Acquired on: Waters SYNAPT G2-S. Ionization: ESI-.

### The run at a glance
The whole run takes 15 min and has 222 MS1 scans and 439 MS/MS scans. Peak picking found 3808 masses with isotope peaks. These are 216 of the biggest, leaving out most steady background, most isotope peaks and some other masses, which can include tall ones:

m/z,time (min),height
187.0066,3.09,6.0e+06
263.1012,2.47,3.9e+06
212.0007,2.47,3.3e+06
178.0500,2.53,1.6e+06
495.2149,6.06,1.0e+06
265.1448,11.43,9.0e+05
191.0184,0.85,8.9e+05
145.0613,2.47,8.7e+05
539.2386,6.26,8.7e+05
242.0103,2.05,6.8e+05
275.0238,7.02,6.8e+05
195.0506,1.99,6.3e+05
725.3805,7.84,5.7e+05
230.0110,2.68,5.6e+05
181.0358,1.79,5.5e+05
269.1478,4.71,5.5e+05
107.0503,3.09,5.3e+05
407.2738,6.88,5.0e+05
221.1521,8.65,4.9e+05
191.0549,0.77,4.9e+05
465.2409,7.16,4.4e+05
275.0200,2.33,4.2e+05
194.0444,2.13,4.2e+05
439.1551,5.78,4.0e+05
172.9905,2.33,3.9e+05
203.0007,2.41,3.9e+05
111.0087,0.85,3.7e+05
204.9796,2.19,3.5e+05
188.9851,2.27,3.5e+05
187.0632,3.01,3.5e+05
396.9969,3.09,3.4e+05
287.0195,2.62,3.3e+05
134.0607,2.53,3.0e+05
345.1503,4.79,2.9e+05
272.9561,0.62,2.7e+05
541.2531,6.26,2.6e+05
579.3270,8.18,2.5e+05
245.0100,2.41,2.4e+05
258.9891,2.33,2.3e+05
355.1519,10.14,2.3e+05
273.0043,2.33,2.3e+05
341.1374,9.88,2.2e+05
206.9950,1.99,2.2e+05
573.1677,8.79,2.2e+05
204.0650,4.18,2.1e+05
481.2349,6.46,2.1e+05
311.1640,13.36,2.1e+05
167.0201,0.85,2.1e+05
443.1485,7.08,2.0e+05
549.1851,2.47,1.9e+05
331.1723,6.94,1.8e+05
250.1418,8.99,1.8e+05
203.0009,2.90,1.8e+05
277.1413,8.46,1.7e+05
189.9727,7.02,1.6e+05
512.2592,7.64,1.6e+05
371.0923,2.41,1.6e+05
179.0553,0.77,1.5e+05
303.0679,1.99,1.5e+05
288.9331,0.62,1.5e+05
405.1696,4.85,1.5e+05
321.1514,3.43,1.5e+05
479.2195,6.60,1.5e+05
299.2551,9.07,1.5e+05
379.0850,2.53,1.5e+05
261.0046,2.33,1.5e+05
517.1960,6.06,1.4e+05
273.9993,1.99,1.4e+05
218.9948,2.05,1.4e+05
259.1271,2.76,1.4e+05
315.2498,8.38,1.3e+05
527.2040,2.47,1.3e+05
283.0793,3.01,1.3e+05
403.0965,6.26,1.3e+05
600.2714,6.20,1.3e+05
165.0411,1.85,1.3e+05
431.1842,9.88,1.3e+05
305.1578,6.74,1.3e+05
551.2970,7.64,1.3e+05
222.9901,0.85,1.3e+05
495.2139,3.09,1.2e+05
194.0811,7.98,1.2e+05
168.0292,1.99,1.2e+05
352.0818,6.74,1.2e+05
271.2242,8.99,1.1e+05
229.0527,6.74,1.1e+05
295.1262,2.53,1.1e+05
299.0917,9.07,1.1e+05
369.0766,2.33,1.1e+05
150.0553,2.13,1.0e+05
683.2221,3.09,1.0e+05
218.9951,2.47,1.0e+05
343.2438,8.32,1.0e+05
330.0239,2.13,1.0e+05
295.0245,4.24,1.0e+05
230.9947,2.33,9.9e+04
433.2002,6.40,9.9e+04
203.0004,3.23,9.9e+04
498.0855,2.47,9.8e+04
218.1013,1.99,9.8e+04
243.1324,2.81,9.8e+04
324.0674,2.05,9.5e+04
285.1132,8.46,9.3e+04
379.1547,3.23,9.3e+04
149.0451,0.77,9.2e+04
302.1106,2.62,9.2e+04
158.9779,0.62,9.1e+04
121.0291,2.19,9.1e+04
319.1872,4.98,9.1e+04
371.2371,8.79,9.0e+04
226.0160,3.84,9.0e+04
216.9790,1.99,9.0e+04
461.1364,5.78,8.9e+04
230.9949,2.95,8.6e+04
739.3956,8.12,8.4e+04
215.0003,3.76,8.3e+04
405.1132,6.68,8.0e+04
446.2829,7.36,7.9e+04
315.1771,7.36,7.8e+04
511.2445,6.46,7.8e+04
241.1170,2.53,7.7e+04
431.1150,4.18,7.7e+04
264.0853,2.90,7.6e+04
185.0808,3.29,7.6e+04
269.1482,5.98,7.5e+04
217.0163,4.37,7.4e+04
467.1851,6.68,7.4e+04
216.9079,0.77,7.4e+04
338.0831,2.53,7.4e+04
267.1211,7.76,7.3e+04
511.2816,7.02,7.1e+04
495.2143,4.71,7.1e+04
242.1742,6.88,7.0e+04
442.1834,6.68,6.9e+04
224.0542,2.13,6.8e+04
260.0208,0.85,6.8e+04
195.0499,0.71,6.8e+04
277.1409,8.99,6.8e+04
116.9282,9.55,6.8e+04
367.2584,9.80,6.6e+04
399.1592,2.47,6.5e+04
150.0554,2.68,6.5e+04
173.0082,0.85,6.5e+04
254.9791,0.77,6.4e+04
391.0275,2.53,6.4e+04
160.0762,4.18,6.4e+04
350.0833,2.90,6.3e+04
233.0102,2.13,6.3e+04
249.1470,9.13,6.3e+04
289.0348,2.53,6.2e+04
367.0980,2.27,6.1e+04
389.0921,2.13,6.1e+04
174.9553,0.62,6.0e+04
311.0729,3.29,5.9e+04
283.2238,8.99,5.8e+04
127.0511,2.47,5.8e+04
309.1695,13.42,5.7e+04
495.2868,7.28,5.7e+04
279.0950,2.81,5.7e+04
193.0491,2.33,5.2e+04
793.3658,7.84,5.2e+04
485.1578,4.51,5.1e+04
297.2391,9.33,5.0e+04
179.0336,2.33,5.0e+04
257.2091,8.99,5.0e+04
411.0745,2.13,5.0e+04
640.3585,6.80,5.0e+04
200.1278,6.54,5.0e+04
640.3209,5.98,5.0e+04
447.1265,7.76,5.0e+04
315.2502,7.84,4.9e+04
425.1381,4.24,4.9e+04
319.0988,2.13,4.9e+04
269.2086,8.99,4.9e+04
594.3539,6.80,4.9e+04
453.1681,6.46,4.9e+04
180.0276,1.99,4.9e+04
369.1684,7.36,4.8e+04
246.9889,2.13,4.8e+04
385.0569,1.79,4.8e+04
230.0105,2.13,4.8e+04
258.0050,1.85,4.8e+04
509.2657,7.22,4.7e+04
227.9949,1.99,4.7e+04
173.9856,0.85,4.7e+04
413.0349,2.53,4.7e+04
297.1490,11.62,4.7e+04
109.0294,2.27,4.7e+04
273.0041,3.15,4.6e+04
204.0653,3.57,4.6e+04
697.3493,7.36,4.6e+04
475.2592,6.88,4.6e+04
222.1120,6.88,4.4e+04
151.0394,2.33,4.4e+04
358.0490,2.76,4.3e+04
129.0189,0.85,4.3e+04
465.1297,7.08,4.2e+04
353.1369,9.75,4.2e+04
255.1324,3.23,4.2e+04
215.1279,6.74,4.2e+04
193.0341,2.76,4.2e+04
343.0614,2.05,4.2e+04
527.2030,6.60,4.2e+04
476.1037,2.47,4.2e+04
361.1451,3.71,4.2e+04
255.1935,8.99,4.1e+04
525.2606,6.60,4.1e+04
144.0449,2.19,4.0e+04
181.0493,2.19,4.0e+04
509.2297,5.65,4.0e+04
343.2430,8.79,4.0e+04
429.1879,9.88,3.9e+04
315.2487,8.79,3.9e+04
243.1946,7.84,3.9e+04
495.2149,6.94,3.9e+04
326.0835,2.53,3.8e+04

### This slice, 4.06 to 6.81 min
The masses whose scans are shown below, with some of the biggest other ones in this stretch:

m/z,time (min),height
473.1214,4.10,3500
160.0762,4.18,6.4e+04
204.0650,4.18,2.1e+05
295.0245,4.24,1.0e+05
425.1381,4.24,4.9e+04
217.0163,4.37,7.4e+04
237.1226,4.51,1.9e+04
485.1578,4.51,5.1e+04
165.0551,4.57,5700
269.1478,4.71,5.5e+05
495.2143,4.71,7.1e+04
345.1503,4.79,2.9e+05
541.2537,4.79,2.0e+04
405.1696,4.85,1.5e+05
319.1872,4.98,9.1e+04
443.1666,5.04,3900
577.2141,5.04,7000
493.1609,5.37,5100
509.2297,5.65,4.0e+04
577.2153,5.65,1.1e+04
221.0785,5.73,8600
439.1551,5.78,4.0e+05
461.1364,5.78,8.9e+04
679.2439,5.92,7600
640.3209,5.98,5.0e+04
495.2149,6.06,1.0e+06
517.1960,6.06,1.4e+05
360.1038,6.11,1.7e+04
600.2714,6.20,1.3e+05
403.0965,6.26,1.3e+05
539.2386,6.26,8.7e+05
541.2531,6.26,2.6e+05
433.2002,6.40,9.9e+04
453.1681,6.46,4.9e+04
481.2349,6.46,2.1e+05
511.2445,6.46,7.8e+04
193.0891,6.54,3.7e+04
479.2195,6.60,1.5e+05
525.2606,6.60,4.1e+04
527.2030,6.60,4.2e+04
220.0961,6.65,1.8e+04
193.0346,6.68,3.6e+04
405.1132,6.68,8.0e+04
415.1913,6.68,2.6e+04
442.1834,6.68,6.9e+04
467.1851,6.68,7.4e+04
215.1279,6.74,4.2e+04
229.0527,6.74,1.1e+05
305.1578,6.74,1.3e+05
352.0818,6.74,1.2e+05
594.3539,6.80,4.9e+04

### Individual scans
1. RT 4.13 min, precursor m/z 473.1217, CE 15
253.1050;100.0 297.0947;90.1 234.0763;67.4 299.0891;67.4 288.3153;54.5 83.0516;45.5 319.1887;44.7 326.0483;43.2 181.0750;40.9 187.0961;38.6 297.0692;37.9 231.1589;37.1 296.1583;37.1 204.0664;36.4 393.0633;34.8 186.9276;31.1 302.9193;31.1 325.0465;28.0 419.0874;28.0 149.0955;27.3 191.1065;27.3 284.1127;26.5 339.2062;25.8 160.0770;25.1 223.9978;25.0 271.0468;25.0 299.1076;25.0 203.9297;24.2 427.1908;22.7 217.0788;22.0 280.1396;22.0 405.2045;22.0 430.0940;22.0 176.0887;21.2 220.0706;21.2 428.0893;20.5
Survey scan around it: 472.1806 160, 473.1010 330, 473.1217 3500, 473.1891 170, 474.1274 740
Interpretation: Tentative formulas, best first: C14H27N4O10P2- 0.18. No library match.

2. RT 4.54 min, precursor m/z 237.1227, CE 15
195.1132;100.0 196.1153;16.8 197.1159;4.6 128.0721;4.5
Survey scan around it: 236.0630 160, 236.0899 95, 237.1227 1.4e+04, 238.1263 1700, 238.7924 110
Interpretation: C12H17N2O3-; most likely C12H18N2O3 as [M-H]-. No structure assigned. This scan alone may not settle the call. Confidence 0.77.
Assigned peaks: 128.0721 = C6H10NO2- loss of C6H7NO | 195.1132 = C10H15N2O2- loss of C2H2O

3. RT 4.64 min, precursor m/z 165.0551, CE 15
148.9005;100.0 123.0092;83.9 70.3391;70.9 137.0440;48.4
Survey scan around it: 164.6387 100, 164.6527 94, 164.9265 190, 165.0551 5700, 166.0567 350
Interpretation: Ion formula probably C9H9O3-. May be an in-source fragment. Some main peaks are unassigned, so the spectrum may be mixed.

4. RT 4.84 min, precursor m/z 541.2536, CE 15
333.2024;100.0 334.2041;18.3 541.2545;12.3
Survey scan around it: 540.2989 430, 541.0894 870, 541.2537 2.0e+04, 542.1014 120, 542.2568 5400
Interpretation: Tentative formulas, best first: C29H37N2O8- 0.35. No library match.

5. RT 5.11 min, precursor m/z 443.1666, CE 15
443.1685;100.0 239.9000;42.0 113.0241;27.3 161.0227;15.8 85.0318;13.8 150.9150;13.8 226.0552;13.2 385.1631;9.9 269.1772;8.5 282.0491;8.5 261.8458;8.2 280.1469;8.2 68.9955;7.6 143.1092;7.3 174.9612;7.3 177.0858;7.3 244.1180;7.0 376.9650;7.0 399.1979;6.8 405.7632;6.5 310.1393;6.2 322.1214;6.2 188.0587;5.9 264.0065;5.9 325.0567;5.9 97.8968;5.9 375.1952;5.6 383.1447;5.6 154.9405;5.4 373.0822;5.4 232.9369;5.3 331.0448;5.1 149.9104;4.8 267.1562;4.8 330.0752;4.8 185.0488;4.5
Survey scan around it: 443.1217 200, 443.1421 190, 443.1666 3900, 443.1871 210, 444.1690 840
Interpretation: Losses from the precursor: C2H4O2 to 383.1447. Formula: undetermined. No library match.

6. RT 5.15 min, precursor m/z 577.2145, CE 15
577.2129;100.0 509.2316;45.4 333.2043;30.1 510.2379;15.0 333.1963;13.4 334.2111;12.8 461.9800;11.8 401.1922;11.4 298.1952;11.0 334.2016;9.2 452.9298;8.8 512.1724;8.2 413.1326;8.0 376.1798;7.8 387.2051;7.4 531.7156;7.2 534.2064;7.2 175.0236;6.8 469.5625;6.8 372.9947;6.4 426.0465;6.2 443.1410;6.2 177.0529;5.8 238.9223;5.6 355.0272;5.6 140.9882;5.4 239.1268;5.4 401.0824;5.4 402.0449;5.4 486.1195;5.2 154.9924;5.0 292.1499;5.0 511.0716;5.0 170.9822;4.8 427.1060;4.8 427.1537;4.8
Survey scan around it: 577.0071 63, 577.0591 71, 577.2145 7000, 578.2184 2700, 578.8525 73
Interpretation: Losses from the precursor: HNCO to 534.2064. Formula: undetermined. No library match.

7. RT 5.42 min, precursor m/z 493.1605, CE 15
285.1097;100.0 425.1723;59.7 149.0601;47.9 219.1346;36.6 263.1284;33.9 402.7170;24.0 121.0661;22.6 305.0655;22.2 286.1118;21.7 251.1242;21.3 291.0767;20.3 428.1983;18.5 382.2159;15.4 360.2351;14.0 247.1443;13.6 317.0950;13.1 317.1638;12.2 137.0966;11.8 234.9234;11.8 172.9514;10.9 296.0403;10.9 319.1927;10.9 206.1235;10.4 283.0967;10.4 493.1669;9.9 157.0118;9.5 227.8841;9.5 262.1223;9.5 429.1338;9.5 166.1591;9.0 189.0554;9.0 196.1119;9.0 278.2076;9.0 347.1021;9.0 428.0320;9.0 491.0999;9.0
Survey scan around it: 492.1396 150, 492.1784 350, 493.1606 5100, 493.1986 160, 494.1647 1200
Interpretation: Tentative formulas, best first: C26H25N2O8- 0.33. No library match.

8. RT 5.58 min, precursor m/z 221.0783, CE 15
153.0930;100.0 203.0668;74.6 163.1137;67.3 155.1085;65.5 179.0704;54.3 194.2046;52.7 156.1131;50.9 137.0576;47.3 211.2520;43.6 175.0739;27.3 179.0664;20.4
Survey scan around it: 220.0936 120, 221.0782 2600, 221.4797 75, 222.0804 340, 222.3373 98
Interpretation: Losses from the precursor: H2O to 203.0668, CH2O2 to 175.0739. Formula: undetermined. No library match.

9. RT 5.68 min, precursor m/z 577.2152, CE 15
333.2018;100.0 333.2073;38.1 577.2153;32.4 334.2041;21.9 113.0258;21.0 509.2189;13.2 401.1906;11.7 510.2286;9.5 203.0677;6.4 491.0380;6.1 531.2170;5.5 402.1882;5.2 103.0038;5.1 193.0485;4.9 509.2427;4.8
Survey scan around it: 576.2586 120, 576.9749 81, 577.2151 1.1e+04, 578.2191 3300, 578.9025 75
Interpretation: Formula: undetermined. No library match.

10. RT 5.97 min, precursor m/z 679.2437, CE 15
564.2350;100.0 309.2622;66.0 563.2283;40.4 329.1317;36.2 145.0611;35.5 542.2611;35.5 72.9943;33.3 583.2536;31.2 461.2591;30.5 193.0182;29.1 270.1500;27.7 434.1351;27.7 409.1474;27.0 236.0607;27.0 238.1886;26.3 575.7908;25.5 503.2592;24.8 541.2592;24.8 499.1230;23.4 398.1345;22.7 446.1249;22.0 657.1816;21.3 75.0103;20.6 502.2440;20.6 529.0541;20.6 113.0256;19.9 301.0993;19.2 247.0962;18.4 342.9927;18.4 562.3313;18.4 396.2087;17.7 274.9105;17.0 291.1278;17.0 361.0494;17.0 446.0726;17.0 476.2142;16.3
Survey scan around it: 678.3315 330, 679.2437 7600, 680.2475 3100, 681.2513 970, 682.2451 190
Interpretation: Formula: undetermined. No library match.

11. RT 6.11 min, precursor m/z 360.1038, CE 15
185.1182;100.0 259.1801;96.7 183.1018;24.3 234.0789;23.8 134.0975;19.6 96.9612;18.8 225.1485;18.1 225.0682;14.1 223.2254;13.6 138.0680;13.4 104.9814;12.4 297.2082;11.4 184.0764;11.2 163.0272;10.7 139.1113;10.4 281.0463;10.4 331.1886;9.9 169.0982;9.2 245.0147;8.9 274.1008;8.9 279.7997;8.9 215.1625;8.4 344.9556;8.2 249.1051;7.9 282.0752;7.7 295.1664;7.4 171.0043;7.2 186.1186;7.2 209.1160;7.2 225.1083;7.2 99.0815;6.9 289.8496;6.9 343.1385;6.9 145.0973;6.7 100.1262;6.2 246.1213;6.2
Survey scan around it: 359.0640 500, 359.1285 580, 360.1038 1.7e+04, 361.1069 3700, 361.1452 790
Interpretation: Formula: undetermined. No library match.

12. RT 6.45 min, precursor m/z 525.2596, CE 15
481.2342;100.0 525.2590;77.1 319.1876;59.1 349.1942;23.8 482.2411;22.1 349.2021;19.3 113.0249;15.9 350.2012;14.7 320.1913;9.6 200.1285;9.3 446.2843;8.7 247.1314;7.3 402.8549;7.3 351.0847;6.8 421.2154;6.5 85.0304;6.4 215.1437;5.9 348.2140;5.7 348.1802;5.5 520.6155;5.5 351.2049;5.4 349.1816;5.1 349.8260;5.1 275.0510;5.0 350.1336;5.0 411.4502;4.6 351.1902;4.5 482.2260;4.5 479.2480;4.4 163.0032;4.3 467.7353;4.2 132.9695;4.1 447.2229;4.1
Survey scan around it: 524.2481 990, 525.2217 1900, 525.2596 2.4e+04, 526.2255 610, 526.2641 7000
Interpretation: Tentative formulas, best first: C29H37N2O7- 0.15. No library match.

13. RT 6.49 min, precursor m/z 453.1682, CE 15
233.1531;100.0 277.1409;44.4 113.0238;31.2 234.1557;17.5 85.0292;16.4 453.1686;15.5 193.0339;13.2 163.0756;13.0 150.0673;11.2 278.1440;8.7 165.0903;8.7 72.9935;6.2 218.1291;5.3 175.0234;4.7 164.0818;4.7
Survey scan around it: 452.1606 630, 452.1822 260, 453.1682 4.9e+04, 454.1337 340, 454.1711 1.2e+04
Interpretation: Likely metal adduct ion. Confidence 0.52.

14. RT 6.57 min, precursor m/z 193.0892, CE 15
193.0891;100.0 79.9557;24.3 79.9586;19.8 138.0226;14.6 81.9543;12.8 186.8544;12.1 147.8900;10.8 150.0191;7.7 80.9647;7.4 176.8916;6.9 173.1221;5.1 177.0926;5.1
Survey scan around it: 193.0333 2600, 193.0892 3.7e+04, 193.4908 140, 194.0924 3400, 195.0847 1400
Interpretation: Ion formula probably C8H17O3S-. The call may need more than this one scan.

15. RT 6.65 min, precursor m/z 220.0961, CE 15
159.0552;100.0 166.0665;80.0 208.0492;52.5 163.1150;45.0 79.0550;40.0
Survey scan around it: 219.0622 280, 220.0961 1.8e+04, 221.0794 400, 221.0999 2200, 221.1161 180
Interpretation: Ion formula probably C12H14NO3-. This scan alone may not settle the call. Some main peaks are unassigned, so the spectrum may be mixed.

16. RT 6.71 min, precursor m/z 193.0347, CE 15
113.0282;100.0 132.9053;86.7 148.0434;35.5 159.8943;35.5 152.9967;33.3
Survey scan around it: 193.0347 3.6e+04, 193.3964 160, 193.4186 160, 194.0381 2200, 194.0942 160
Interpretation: The ion is C6H9O7-. This scan alone may not settle the call. Some main peaks are unassigned, so the spectrum may be mixed.

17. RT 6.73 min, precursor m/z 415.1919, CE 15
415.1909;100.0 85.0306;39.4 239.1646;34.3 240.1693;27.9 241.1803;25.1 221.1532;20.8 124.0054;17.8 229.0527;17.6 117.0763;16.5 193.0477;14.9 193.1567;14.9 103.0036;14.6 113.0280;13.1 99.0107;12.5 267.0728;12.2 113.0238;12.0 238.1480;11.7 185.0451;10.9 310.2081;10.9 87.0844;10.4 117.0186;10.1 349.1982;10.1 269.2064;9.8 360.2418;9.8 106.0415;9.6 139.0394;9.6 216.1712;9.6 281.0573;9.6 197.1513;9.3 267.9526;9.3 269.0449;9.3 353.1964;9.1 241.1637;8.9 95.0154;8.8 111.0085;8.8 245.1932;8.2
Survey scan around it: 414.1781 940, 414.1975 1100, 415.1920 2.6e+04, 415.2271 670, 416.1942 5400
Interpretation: Formula: undetermined. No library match.

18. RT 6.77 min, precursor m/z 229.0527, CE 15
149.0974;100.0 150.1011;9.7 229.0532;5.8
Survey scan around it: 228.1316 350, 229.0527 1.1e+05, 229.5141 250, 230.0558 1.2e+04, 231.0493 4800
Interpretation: C10H13O4S-; most likely C10H14O4S as [M-H]-. No structure assigned. Confidence 0.92. Likely class: Organic sulfuric acids and derivatives. This scan alone may not settle the call.
Assigned peaks: 149.0974 = C10H13O- loss of SO3 | 229.0532 = precursor
Ranked candidates for C10H14O4S [M-H]-: thymol sulfate, Cc1ccc(C(C)C)c(OS(=O)(=O)O)c1, p=0.09 | (2-methyl-5-propan-2-ylphenyl) hydrogen sulfate, Cc1ccc(C(C)C)cc1OS(=O)(=O)O, p=0.08 | not listed, p=0.83

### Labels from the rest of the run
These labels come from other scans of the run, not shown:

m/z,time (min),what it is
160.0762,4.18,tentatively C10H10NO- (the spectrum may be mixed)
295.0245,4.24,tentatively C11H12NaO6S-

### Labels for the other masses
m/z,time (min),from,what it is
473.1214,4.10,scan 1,not assigned
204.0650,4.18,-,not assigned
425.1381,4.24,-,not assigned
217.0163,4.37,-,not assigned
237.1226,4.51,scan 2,probably C12H18N2O3 [M-H]-
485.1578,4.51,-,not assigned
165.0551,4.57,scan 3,tentatively C9H9O3- (the spectrum may be mixed)
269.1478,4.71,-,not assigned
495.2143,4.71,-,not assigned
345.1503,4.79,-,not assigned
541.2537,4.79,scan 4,not assigned
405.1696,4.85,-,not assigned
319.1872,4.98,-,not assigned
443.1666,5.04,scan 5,not assigned
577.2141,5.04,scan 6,not assigned
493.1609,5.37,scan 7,not assigned
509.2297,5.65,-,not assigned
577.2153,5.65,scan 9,not assigned
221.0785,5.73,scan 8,not assigned
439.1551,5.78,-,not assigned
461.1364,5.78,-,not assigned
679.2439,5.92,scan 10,not assigned
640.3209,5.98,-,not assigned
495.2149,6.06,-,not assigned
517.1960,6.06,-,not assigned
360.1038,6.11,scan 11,not assigned
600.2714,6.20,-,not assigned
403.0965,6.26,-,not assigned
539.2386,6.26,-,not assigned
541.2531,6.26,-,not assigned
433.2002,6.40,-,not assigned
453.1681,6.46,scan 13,probably a metal adduct ion
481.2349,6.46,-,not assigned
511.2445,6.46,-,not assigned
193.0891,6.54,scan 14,tentatively C8H17O3S-
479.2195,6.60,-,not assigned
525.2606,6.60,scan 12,not assigned
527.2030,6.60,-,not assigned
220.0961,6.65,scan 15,tentatively C12H14NO3- (the spectrum may be mixed)
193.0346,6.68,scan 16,probably C6H9O7- (the spectrum may be mixed)
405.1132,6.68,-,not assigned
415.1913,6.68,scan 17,not assigned
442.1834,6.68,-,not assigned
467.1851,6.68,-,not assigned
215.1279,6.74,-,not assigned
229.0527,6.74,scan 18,probably C10H14O4S [M-H]-
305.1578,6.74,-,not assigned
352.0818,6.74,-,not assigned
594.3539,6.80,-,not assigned